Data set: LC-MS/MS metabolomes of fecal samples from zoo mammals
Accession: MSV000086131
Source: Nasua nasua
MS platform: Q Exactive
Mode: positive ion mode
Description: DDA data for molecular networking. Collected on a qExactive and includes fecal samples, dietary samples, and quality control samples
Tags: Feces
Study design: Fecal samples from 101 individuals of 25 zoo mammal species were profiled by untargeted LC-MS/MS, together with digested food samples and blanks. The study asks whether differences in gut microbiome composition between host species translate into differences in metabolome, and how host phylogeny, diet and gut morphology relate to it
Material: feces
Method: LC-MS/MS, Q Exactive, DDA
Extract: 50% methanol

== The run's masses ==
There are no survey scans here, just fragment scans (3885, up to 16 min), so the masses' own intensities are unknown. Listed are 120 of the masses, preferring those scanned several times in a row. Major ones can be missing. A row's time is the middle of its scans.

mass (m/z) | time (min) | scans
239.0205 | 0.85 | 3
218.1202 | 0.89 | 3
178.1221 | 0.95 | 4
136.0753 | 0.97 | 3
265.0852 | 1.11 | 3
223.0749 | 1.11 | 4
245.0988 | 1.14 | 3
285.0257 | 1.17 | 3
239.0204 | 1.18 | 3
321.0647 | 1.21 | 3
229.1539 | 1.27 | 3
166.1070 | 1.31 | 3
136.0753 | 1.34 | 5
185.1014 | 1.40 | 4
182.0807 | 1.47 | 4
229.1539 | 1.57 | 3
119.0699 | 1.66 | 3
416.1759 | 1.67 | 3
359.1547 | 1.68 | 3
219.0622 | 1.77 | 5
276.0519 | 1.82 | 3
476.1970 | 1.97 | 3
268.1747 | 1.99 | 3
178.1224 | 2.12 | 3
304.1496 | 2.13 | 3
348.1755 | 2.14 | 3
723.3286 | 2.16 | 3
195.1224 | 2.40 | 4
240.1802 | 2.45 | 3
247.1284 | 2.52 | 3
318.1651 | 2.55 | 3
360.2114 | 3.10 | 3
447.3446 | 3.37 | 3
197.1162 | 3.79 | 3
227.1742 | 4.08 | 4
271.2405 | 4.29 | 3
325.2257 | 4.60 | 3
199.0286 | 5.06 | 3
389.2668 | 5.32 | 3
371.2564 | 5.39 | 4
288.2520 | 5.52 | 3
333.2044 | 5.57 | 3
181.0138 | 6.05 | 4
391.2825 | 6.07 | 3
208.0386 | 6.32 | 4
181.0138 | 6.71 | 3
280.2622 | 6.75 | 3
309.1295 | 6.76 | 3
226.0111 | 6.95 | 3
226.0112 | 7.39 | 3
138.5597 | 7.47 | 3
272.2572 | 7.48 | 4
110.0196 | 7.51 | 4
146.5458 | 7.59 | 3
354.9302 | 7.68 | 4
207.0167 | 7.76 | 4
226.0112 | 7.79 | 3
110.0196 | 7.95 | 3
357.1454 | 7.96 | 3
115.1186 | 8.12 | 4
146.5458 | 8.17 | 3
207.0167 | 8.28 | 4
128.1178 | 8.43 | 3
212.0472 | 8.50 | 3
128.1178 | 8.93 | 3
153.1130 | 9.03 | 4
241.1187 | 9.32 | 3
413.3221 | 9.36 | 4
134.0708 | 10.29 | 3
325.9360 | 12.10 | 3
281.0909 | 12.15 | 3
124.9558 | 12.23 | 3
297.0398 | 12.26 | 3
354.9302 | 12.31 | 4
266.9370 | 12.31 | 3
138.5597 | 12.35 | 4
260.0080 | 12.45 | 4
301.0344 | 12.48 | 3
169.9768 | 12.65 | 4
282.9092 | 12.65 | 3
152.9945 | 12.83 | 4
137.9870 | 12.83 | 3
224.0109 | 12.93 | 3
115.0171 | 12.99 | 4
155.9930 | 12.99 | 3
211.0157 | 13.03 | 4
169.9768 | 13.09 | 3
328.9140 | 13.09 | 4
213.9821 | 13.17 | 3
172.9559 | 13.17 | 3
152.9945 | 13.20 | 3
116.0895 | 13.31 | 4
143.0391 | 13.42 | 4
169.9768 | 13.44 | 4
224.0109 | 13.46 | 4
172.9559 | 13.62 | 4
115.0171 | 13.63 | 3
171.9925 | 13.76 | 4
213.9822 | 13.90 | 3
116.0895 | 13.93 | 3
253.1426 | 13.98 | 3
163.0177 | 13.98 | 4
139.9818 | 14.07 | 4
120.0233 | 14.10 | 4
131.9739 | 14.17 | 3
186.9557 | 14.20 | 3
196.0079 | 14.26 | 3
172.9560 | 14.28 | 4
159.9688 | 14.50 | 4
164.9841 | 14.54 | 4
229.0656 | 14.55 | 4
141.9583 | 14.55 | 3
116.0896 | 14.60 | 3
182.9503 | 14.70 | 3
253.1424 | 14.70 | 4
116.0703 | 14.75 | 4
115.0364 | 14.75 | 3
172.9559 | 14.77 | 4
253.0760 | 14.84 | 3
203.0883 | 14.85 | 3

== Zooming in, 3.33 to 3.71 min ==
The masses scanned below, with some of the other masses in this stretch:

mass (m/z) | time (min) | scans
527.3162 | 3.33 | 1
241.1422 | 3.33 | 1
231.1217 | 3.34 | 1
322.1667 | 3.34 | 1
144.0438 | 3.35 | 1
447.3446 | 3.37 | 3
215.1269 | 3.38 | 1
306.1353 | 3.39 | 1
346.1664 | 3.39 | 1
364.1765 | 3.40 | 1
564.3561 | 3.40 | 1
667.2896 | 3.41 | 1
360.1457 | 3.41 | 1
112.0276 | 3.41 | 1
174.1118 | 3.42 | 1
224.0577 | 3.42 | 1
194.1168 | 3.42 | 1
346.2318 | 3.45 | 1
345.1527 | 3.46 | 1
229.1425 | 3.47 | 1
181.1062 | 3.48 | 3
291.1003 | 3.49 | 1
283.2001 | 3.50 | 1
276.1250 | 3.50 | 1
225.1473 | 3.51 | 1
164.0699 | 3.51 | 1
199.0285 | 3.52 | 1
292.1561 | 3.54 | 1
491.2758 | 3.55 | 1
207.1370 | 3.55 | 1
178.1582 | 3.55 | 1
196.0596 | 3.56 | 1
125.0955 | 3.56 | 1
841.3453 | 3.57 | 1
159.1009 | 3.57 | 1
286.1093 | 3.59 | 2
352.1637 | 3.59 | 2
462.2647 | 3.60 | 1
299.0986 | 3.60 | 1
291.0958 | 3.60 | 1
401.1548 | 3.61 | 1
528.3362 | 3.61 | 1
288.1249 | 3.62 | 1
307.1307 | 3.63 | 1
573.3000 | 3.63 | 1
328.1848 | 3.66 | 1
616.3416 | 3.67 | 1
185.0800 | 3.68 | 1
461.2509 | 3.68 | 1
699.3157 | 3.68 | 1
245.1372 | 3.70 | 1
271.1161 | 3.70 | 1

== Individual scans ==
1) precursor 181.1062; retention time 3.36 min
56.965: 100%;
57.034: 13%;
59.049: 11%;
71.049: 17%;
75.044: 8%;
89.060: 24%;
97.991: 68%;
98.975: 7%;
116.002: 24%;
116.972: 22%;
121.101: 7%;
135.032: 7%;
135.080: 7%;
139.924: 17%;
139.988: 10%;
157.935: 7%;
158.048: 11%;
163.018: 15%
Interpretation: Ion C7H17O5+, likely [M+H]+ of C7H16O5; structure open. Much of the strong signal is not assigned to this ion.

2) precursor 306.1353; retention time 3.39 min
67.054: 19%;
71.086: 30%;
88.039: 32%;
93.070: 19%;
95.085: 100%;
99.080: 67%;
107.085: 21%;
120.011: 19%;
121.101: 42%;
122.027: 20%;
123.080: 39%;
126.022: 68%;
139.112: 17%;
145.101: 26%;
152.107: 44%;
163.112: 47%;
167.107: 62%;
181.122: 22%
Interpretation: Tentative composition C13H24NO5S+.
Peak formulas, by exact mass: 181.122 C11H17O2+ (loss of C2H7NO3S); 167.107 C10H15O2+ (loss of C3H9NO3S); 163.112 C11H15O+; 152.107 C9H14NO+ (loss of C4H10O4S); 145.101 C11H13+; 139.112 C9H15O+ (loss of C4H9NO4S); 126.022 C2H8NO3S+ (loss of C11H16O2); 123.080 C8H11O+ (loss of C5H13NO4S); 122.027 C3H8NO2S+ (loss of C10H16O3); 121.101 C9H13+ (loss of C4H11NO5S); 120.011 C3H6NO2S+ (loss of C10H18O3); 107.085 C8H11+ (loss of C5H13NO5S); 99.080 C6H11O+; 95.085 C7H11+; 93.070 C7H9+; 88.039 C3H6NO2+; 71.086 C5H11+; 67.054 C5H7+

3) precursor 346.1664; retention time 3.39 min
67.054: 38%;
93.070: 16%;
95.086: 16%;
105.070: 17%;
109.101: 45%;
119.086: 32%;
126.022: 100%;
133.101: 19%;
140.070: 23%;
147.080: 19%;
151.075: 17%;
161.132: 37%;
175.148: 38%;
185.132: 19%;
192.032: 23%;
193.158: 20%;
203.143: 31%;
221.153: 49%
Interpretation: Tentatively the lipid FA 14:3;O amide of taurine (C16H27NO5S, [M+H]+).
Peak formulas, by exact mass: 221.153 C14H21O2+ (loss of C2H7NO3S); 203.143 C14H19O+; 193.158 C13H21O+ (loss of C3H7NO4S); 192.032 C6H10NO4S+ (loss of C10H18O); 185.132 C14H17+; 175.148 C13H19+ (loss of C3H9NO5S); 161.132 C12H17+ (loss of C4H11NO5S); 151.075 C9H11O2+ (loss of C7H17NO3S); 147.080 C10H11O+; 140.070 C7H10NO2+; 133.101 C10H13+; 126.022 C2H8NO3S+; 119.086 C9H11+; 109.101 C8H13+; 105.070 C8H9+; 95.086 C7H11+; 93.070 C7H9+; 67.054 C5H7+

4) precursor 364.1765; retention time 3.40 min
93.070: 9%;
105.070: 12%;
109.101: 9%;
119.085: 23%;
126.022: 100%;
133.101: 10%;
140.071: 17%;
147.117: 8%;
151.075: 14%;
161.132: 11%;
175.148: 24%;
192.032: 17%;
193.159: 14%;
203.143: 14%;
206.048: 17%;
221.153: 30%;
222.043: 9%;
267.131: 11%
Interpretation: Tentative composition C16H30NO6S+. This ion alone may not settle the call.
Peak formulas, by exact mass: 222.043 C7H12NO5S+ (loss of C9H18O); 221.153 C14H21O2+; 206.048 C7H12NO4S+ (loss of C9H18O2); 203.143 C14H19O+; 193.159 C13H21O+ (loss of C3H9NO5S); 192.032 C6H10NO4S+ (loss of C10H20O2); 175.148 C13H19+; 161.132 C12H17+; 151.075 C9H11O2+; 147.117 C11H15+; 140.071 C7H10NO2+; 133.101 C10H13+; 126.022 C2H8NO3S+; 119.085 C9H11+; 109.101 C8H13+; 105.070 C8H9+; 93.070 C7H9+

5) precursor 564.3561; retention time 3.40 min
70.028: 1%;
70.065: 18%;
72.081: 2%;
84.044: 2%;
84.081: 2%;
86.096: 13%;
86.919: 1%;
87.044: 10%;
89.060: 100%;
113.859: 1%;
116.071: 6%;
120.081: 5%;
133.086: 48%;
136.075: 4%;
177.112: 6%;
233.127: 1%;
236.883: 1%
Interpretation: Likely dodecaethylene glycol, OCCOCCOCCOCCOCCOCCOCCOCCOCCOCCOCCOCCO (C24H50O13, [M+NH4]+).
Peak formulas, by exact mass: 177.112 C8H17O4+; 133.086 C6H13O3+; 89.060 C4H9O2+; 87.044 C4H7O2+
Chance of each structure for C24H50O13 [M+NH4]+: dodecaethylene glycol, OCCOCCOCCOCCOCCOCCOCCOCCOCCOCCOCCOCCO 0.86; other 0.14

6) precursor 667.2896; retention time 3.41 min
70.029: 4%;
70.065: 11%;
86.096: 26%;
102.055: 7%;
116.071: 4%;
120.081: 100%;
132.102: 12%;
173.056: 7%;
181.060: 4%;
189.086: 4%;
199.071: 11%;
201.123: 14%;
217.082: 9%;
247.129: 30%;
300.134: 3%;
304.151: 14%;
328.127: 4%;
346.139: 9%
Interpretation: By mass alone: 173.056 C6H9N2O4+, 132.102 C6H14NO2+, 120.081 C8H10N+, 102.055 C4H8NO2+, 86.096 C5H12N+, 70.065 C4H8N+. Often a marker: 120.081 (phenylalanine immonium), 86.096 (leucine or isoleucine immonium); isomers are possible.

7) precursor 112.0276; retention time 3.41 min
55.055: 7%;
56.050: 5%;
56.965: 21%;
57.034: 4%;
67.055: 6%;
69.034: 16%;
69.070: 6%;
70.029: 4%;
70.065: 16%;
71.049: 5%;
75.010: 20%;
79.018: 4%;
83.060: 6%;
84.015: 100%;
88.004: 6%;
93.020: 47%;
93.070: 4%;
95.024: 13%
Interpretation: By mass alone: 95.024 C4H3N2O+.

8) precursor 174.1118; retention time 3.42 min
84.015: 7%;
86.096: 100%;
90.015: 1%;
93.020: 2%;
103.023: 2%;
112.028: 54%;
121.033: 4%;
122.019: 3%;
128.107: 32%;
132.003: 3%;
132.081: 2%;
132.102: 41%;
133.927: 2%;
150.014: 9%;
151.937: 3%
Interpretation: [M+H]+ of C8H15NO3; a weak lead is N-acetyl-l-leucine, CC(=O)NC(CC(C)C)C(=O)O or something close to it. Likely class: Carboxylic acids and derivatives.
Peak formulas, by exact mass: 132.102 C6H14NO2+ (loss of C2H2O); 128.107 C7H14NO+ (loss of CH2O2); 86.096 C5H12N+ (loss of C3H4O3)

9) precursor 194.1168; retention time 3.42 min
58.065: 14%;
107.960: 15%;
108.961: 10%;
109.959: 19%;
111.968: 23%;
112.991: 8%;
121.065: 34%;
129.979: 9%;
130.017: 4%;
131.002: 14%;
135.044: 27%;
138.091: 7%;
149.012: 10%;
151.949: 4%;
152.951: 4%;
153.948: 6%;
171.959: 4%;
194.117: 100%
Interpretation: [M+H]+ of C11H15NO2; a weak lead is N-[2-(4-hydroxyphenyl)ethyl]propanamide, CCC(=O)NCCc1ccc(O)cc1 or something close to it.

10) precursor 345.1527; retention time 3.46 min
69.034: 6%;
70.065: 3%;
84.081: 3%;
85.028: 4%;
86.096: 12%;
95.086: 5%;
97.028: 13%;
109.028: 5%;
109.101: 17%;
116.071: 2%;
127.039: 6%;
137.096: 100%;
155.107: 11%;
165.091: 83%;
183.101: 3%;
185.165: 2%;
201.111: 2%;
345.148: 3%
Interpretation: Losses from the precursor: C6H12O6 to 165.091. By mass alone: 155.107 C9H15O2+, 137.096 C9H13O+, 127.039 C6H7O3+, 109.101 C8H13+, 97.028 C5H5O2+, 95.086 C7H11+, 86.096 C5H12N+, 69.034 C4H5O+.

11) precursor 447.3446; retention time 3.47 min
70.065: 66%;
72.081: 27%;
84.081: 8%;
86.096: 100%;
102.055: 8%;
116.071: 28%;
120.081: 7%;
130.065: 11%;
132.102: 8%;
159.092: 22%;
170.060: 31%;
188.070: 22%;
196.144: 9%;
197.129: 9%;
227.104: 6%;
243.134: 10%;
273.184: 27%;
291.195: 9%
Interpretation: By mass alone: 159.092 C10H11N2+, 132.102 C6H14NO2+, 130.065 C9H8N+, 120.081 C8H10N+, 116.071 C5H10NO2+, 102.055 C4H8NO2+, 86.096 C5H12N+, 84.081 C5H10N+, 72.081 C4H10N+, 70.065 C4H8N+. Often a marker: 159.092 (tryptophan immonium), 86.096 (leucine or isoleucine immonium), 70.065 (proline immonium); isomers are possible.

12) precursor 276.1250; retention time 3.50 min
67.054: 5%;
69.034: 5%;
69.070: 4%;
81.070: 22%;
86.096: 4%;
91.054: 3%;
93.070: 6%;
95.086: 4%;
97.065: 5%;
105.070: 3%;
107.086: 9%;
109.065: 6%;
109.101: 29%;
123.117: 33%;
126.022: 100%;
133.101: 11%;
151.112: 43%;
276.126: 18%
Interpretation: Tentatively the lipid FA 10:1;O amide of taurine (C12H23NO5S, [M+H-H2O]+).
Peak formulas, by exact mass: 276.126 C12H22NO4S+ precursor; 151.112 C10H15O+ (loss of C2H7NO3S); 133.101 C10H13+; 126.022 C2H8NO3S+ (loss of C10H14O); 123.117 C9H15+ (loss of C3H7NO4S); 109.101 C8H13+ (loss of C4H9NO4S); 109.065 C7H9O+ (loss of C5H13NO3S); 107.086 C8H11+ (loss of C4H11NO4S); 97.065 C6H9O+ (loss of C6H13NO3S); 93.070 C7H9+ (loss of C5H13NO4S); 86.096 C5H12N+ (loss of C7H10O4S); 81.070 C6H9+ (loss of C6H13NO4S); 69.034 C4H5O+; 67.054 C5H7+

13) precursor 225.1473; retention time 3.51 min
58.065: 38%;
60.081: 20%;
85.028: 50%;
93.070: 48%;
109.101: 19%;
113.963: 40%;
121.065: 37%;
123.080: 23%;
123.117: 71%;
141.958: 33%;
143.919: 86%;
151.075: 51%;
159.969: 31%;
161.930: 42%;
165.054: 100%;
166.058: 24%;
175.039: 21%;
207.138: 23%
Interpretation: Tentative composition C13H21O3+.

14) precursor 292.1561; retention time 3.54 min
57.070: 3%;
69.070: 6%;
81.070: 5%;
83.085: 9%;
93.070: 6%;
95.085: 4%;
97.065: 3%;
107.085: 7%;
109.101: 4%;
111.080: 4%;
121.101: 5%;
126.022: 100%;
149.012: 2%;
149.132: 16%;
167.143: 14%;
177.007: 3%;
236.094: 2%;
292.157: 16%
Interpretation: Tentatively the lipid FA 11:1 amide of taurine (C13H25NO4S, [M+H]+).
Peak formulas, by exact mass: 292.157 C13H26NO4S+ precursor; 167.143 C11H19O+ (loss of C2H7NO3S); 149.132 C11H17+; 126.022 C2H8NO3S+ (loss of C11H18O); 121.101 C9H13+; 111.080 C7H11O+ (loss of C6H15NO3S); 107.085 C8H11+; 95.085 C7H11+ (loss of C6H15NO4S); 93.070 C7H9+; 83.085 C6H11+; 81.070 C6H9+; 69.070 C5H9+

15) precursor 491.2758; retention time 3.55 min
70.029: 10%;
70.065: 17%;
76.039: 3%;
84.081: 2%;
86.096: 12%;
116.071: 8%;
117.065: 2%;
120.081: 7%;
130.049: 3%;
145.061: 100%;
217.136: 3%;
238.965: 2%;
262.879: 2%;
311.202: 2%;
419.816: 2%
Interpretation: By mass alone: 145.061 C5H9N2O3+, 120.081 C8H10N+, 116.071 C5H10NO2+, 86.096 C5H12N+, 70.065 C4H8N+, 70.029 C3H4NO+. Often a marker: 70.065 (proline immonium); isomers are possible.

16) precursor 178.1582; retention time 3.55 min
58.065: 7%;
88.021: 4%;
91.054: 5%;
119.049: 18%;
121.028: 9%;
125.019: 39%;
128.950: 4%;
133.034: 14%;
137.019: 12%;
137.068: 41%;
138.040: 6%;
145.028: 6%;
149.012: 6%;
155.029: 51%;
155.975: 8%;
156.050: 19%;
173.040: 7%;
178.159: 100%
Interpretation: Tentative composition C12H20N+. This spectrum alone may not be enough to confirm it. Much of the strong signal is not assigned to this ion.

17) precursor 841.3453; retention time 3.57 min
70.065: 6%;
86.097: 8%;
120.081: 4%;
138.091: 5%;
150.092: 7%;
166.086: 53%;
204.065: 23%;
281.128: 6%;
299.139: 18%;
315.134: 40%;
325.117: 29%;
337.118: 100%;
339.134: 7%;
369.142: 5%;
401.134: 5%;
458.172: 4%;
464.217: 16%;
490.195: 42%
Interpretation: Tentative composition C41H53N4O15+. This spectrum alone may not be enough to confirm it.
Peak formulas, by exact mass: 490.195 C27H28N3O6+; 464.217 C26H30N3O5+; 339.134 C19H19N2O4+; 337.118 C19H17N2O4+; 325.117 C18H17N2O4+; 315.134 C17H19N2O4+; 299.139 C17H19N2O3+; 281.128 C17H17N2O2+; 204.065 C11H10NO3+; 166.086 C9H12NO2+; 150.092 C9H12NO+; 138.091 C8H12NO+; 120.081 C8H10N+; 86.097 C5H12N+; 70.065 C4H8N+
Chance of each structure for C41H52N4O15 [M+H]+: COC(=O)C1C(=O)c2c([nH]c(Cc3[nH]c(C=O)c(C)c3CCOC3OC(CO)C(O)C(O)C3O)c2C)C1c1[nH]c(CC2NC(=O)C(C(O)CO)=C2C)c(C)c1CCC(=O)O 0.24; other 0.76

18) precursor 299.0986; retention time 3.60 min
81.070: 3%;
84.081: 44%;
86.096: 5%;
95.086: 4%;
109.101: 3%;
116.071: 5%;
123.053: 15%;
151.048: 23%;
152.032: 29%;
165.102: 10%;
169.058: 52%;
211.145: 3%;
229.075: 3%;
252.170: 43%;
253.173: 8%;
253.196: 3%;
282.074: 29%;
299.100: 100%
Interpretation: Tentative composition C14H16N2NaO4+.
Peak formulas, by exact mass: 299.100 C14H16N2NaO4+ precursor; 282.074 C14H13NNaO4+ (loss of NH3); 169.058 C5H10N2NaO3+ (loss of C9H6O); 165.102 C9H13N2O+ (loss of C5H3NaO3); 152.032 C5H7NNaO3+ (loss of C9H9NO); 151.048 C5H8N2NaO2+ (loss of C9H8O2); 123.053 C4H8N2NaO+ (loss of C10H8O3); 116.071 C5H10NO2+ (loss of C9H6NNaO2); 109.101 C8H13+ (loss of C6H3N2NaO4); 95.086 C7H11+; 86.096 C5H12N+; 84.081 C5H10N+; 81.070 C6H9+

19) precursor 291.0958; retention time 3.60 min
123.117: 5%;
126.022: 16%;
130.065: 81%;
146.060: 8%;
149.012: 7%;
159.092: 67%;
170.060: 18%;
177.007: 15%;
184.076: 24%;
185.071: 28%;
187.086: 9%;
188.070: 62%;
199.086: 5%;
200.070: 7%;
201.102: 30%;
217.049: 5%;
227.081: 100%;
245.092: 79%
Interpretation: [M+H]+ of C14H14N2O5; best candidate, uncertain: Malonyltryptophan, O=C(O)CC(=O)NC(Cc1c[nH]c2ccccc12)C(=O)O. Likely class: Carboxylic acids and derivatives.
Peak formulas, by exact mass: 245.092 C13H13N2O3+ (loss of CH2O2); 227.081 C13H11N2O2+ (loss of CH2O2 + H2O); 217.049 C12H9O4+ (loss of C2H6N2O); 201.102 C12H13N2O+ (loss of C2H2O4); 200.070 C12H10NO2+ (loss of C2H5NO3); 199.086 C12H11N2O+ (loss of C2H4O4); 188.070 C11H10NO2+ (loss of C3H5NO3); 187.086 C11H11N2O+ (loss of C3H4O4); 185.071 C11H9N2O+ (loss of C3H6O4); 184.076 C12H10NO+ (loss of C2H5NO4); 170.060 C11H8NO+ (loss of C3H7NO4); 159.092 C10H11N2+ (loss of C4H4O5); 146.060 C9H8NO+ (loss of C5H7NO4); 130.065 C9H8N+ (loss of C5H7NO5)
Chance of each structure for C14H14N2O5 [M+H]+: Malonyltryptophan, O=C(O)CC(=O)NC(Cc1c[nH]c2ccccc12)C(=O)O 0.67; other 0.33

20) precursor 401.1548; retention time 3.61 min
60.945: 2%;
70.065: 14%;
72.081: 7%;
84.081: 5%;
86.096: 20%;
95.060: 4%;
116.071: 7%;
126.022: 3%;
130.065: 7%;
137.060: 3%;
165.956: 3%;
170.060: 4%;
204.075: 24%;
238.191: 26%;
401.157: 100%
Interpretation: By mass alone: 137.060 C8H9O2+, 130.065 C9H8N+, 116.071 C5H10NO2+, 95.060 C5H7N2+, 86.096 C5H12N+, 84.081 C5H10N+, 72.081 C4H10N+, 70.065 C4H8N+. Often a marker: 130.065 (indole methylene), 86.096 (leucine or isoleucine immonium), 84.081 (lysine or pipecolate immonium); isomers are possible.

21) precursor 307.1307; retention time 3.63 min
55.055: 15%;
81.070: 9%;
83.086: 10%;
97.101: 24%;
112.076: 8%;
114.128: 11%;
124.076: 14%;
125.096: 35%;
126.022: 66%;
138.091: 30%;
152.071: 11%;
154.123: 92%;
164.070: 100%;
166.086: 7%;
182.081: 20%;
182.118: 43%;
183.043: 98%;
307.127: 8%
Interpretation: Ion C12H23N2O5S+, likely [M+H]+ of C12H22N2O5S; structure open. Likely class: Carboxylic acids and derivatives.
Peak formulas, by exact mass: 183.043 C4H11N2O4S+ (loss of C8H12O); 182.118 C10H16NO2+ (loss of C2H7NO3S); 182.081 C9H12NO3+; 166.086 C9H12NO2+; 164.070 C9H10NO2+; 154.123 C9H16NO+ (loss of C3H7NO4S); 152.071 C8H10NO2+; 138.091 C8H12NO+ (loss of C4H11NO4S); 126.022 C2H8NO3S+ (loss of C10H15NO2); 125.096 C8H13O+ (loss of C4H10N2O4S); 124.076 C7H10NO+ (loss of C5H13NO4S); 114.128 C7H16N+ (loss of C5H7NO5S); 112.076 C6H10NO+ (loss of C6H13NO4S); 97.101 C7H13+; 83.086 C6H11+; 81.070 C6H9+; 55.055 C4H7+
Chance of each structure for C12H22N2O5S [M+H]+: CCCC=CCCC(=O)NCC(=O)NCCS(=O)(=O)O (in silico) 0.04; C=C(CCCC)CC(=O)NCC(=O)NCCS(=O)(=O)O (in silico) 0.04; CCC=CCCCC(=O)NCC(=O)NCCS(=O)(=O)O (in silico) 0.03; other 0.89

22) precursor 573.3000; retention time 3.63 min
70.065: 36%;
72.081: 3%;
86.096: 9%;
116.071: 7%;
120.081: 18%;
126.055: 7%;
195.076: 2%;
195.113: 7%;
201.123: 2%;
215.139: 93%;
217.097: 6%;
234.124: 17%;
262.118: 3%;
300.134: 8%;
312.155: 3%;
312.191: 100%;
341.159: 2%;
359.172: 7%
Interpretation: Ion C28H41N6O7+, likely [M+H]+ of C28H40N6O7; structure open. A better scan would help confirm this.
Peak formulas, by exact mass: 359.172 C18H23N4O4+; 312.191 C15H26N3O4+; 300.134 C16H18N3O3+; 234.124 C12H16N3O2+; 217.097 C12H13N2O2+; 215.139 C10H19N2O3+; 195.113 C10H15N2O2+; 126.055 C6H8NO2+; 120.081 C8H10N+; 116.071 C5H10NO2+; 86.096 C5H12N+; 70.065 C4H8N+
Chance of each structure for C28H40N6O7 [M+H]+: CCC(C)C(NC(=O)C(NC(=O)C(Cc1c[nH]c2ccccc12)NC(=O)C1CCCN1C(=O)CN)C(C)O)C(=O)O (in silico) 0.08; CCC(C)C(NC(=O)C(Cc1c[nH]c2ccccc12)NC(=O)C(NC(=O)CNC(=O)C1CCCN1)C(C)O)C(=O)O 0.06; other 0.86

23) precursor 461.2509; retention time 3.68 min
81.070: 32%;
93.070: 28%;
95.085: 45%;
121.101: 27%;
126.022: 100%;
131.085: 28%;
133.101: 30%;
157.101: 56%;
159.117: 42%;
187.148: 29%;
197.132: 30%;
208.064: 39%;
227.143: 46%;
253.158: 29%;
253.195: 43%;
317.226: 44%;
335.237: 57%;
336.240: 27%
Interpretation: Tentative composition C26H37O7+. This ion alone may not settle the call.
Peak formulas, by exact mass: 335.237 C24H31O+ (loss of C2H6O6); 317.226 C24H29+; 253.195 C19H25+; 253.158 C18H21O+; 227.143 C16H19O+; 197.132 C15H17+; 187.148 C14H19+; 159.117 C12H15+; 157.101 C12H13+; 133.101 C10H13+; 131.085 C10H11+; 121.101 C9H13+; 95.085 C7H11+; 93.070 C7H9+; 81.070 C6H9+

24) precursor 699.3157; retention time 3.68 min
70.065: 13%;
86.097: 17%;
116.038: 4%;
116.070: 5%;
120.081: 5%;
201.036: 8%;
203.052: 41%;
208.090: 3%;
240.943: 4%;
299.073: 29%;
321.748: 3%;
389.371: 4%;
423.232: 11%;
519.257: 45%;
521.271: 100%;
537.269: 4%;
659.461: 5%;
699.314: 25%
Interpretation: Losses from the precursor: C6H12O6 to 519.257. By mass alone: 116.070 C5H10NO2+, 86.097 C5H12N+, 70.065 C4H8N+. Often a marker: 86.097 (leucine or isoleucine immonium); isomers are possible.

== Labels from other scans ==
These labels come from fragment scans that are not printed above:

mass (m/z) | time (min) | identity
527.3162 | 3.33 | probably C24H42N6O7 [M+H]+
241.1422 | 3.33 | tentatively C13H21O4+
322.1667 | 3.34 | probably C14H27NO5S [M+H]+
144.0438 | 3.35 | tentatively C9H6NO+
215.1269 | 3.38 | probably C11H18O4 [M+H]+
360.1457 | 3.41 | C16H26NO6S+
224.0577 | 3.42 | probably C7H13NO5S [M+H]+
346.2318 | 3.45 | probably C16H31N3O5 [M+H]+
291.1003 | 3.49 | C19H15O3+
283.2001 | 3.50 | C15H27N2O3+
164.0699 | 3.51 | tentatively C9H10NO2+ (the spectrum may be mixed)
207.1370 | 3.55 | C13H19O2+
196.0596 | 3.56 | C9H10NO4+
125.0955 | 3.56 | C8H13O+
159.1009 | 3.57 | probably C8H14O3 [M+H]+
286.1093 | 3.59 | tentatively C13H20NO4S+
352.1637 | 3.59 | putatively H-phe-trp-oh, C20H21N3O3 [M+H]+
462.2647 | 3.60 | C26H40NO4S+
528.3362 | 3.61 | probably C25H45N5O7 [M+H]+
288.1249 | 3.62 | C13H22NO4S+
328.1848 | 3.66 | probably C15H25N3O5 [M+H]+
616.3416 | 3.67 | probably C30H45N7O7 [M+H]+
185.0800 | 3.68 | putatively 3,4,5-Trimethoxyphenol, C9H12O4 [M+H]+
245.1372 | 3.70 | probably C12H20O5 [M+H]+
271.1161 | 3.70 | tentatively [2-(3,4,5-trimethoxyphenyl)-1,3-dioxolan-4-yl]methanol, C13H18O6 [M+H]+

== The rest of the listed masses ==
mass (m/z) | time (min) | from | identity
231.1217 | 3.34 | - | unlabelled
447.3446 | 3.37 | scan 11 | unlabelled
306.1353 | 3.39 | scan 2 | tentatively C13H24NO5S+
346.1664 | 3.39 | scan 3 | tentatively FA 14:3;O amide of taurine, C16H27NO5S [M+H]+
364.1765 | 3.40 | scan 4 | tentatively C16H30NO6S+
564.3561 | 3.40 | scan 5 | likely dodecaethylene glycol, C24H50O13 [M+NH4]+, usually a lab contaminant
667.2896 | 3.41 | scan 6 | unlabelled
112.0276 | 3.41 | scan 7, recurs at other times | unlabelled (perhaps background, or a peak's tail)
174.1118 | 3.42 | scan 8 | tentatively N-acetyl-l-leucine or an isomer, C8H15NO3 [M+H]+
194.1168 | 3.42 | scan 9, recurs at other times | tentatively N-[2-(4-hydroxyphenyl)ethyl]propanamide or an isomer, C11H15NO2 [M+H]+ (perhaps background, or a peak's tail)
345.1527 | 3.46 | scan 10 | unlabelled
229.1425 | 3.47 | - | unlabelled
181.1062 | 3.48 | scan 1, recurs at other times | probably C7H16O5 [M+H]+ (the spectrum may be mixed) (perhaps background, or a peak's tail)
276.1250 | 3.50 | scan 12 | tentatively FA 10:1;O amide of taurine, C12H23NO5S [M+H-H2O]+
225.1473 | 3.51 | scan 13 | tentatively C13H21O3+
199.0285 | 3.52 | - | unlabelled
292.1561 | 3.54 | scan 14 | tentatively FA 11:1 amide of taurine, C13H25NO4S [M+H]+
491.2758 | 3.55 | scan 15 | unlabelled
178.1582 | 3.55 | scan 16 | tentatively C12H20N+ (the spectrum may be mixed)
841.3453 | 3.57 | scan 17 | tentatively C41H53N4O15+
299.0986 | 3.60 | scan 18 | tentatively C14H16N2NaO4+
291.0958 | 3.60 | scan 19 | tentatively Malonyltryptophan, C14H14N2O5 [M+H]+
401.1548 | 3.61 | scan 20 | unlabelled
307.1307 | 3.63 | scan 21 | probably C12H22N2O5S [M+H]+
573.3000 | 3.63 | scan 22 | probably C28H40N6O7 [M+H]+
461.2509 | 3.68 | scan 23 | tentatively C26H37O7+
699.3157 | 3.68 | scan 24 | unlabelled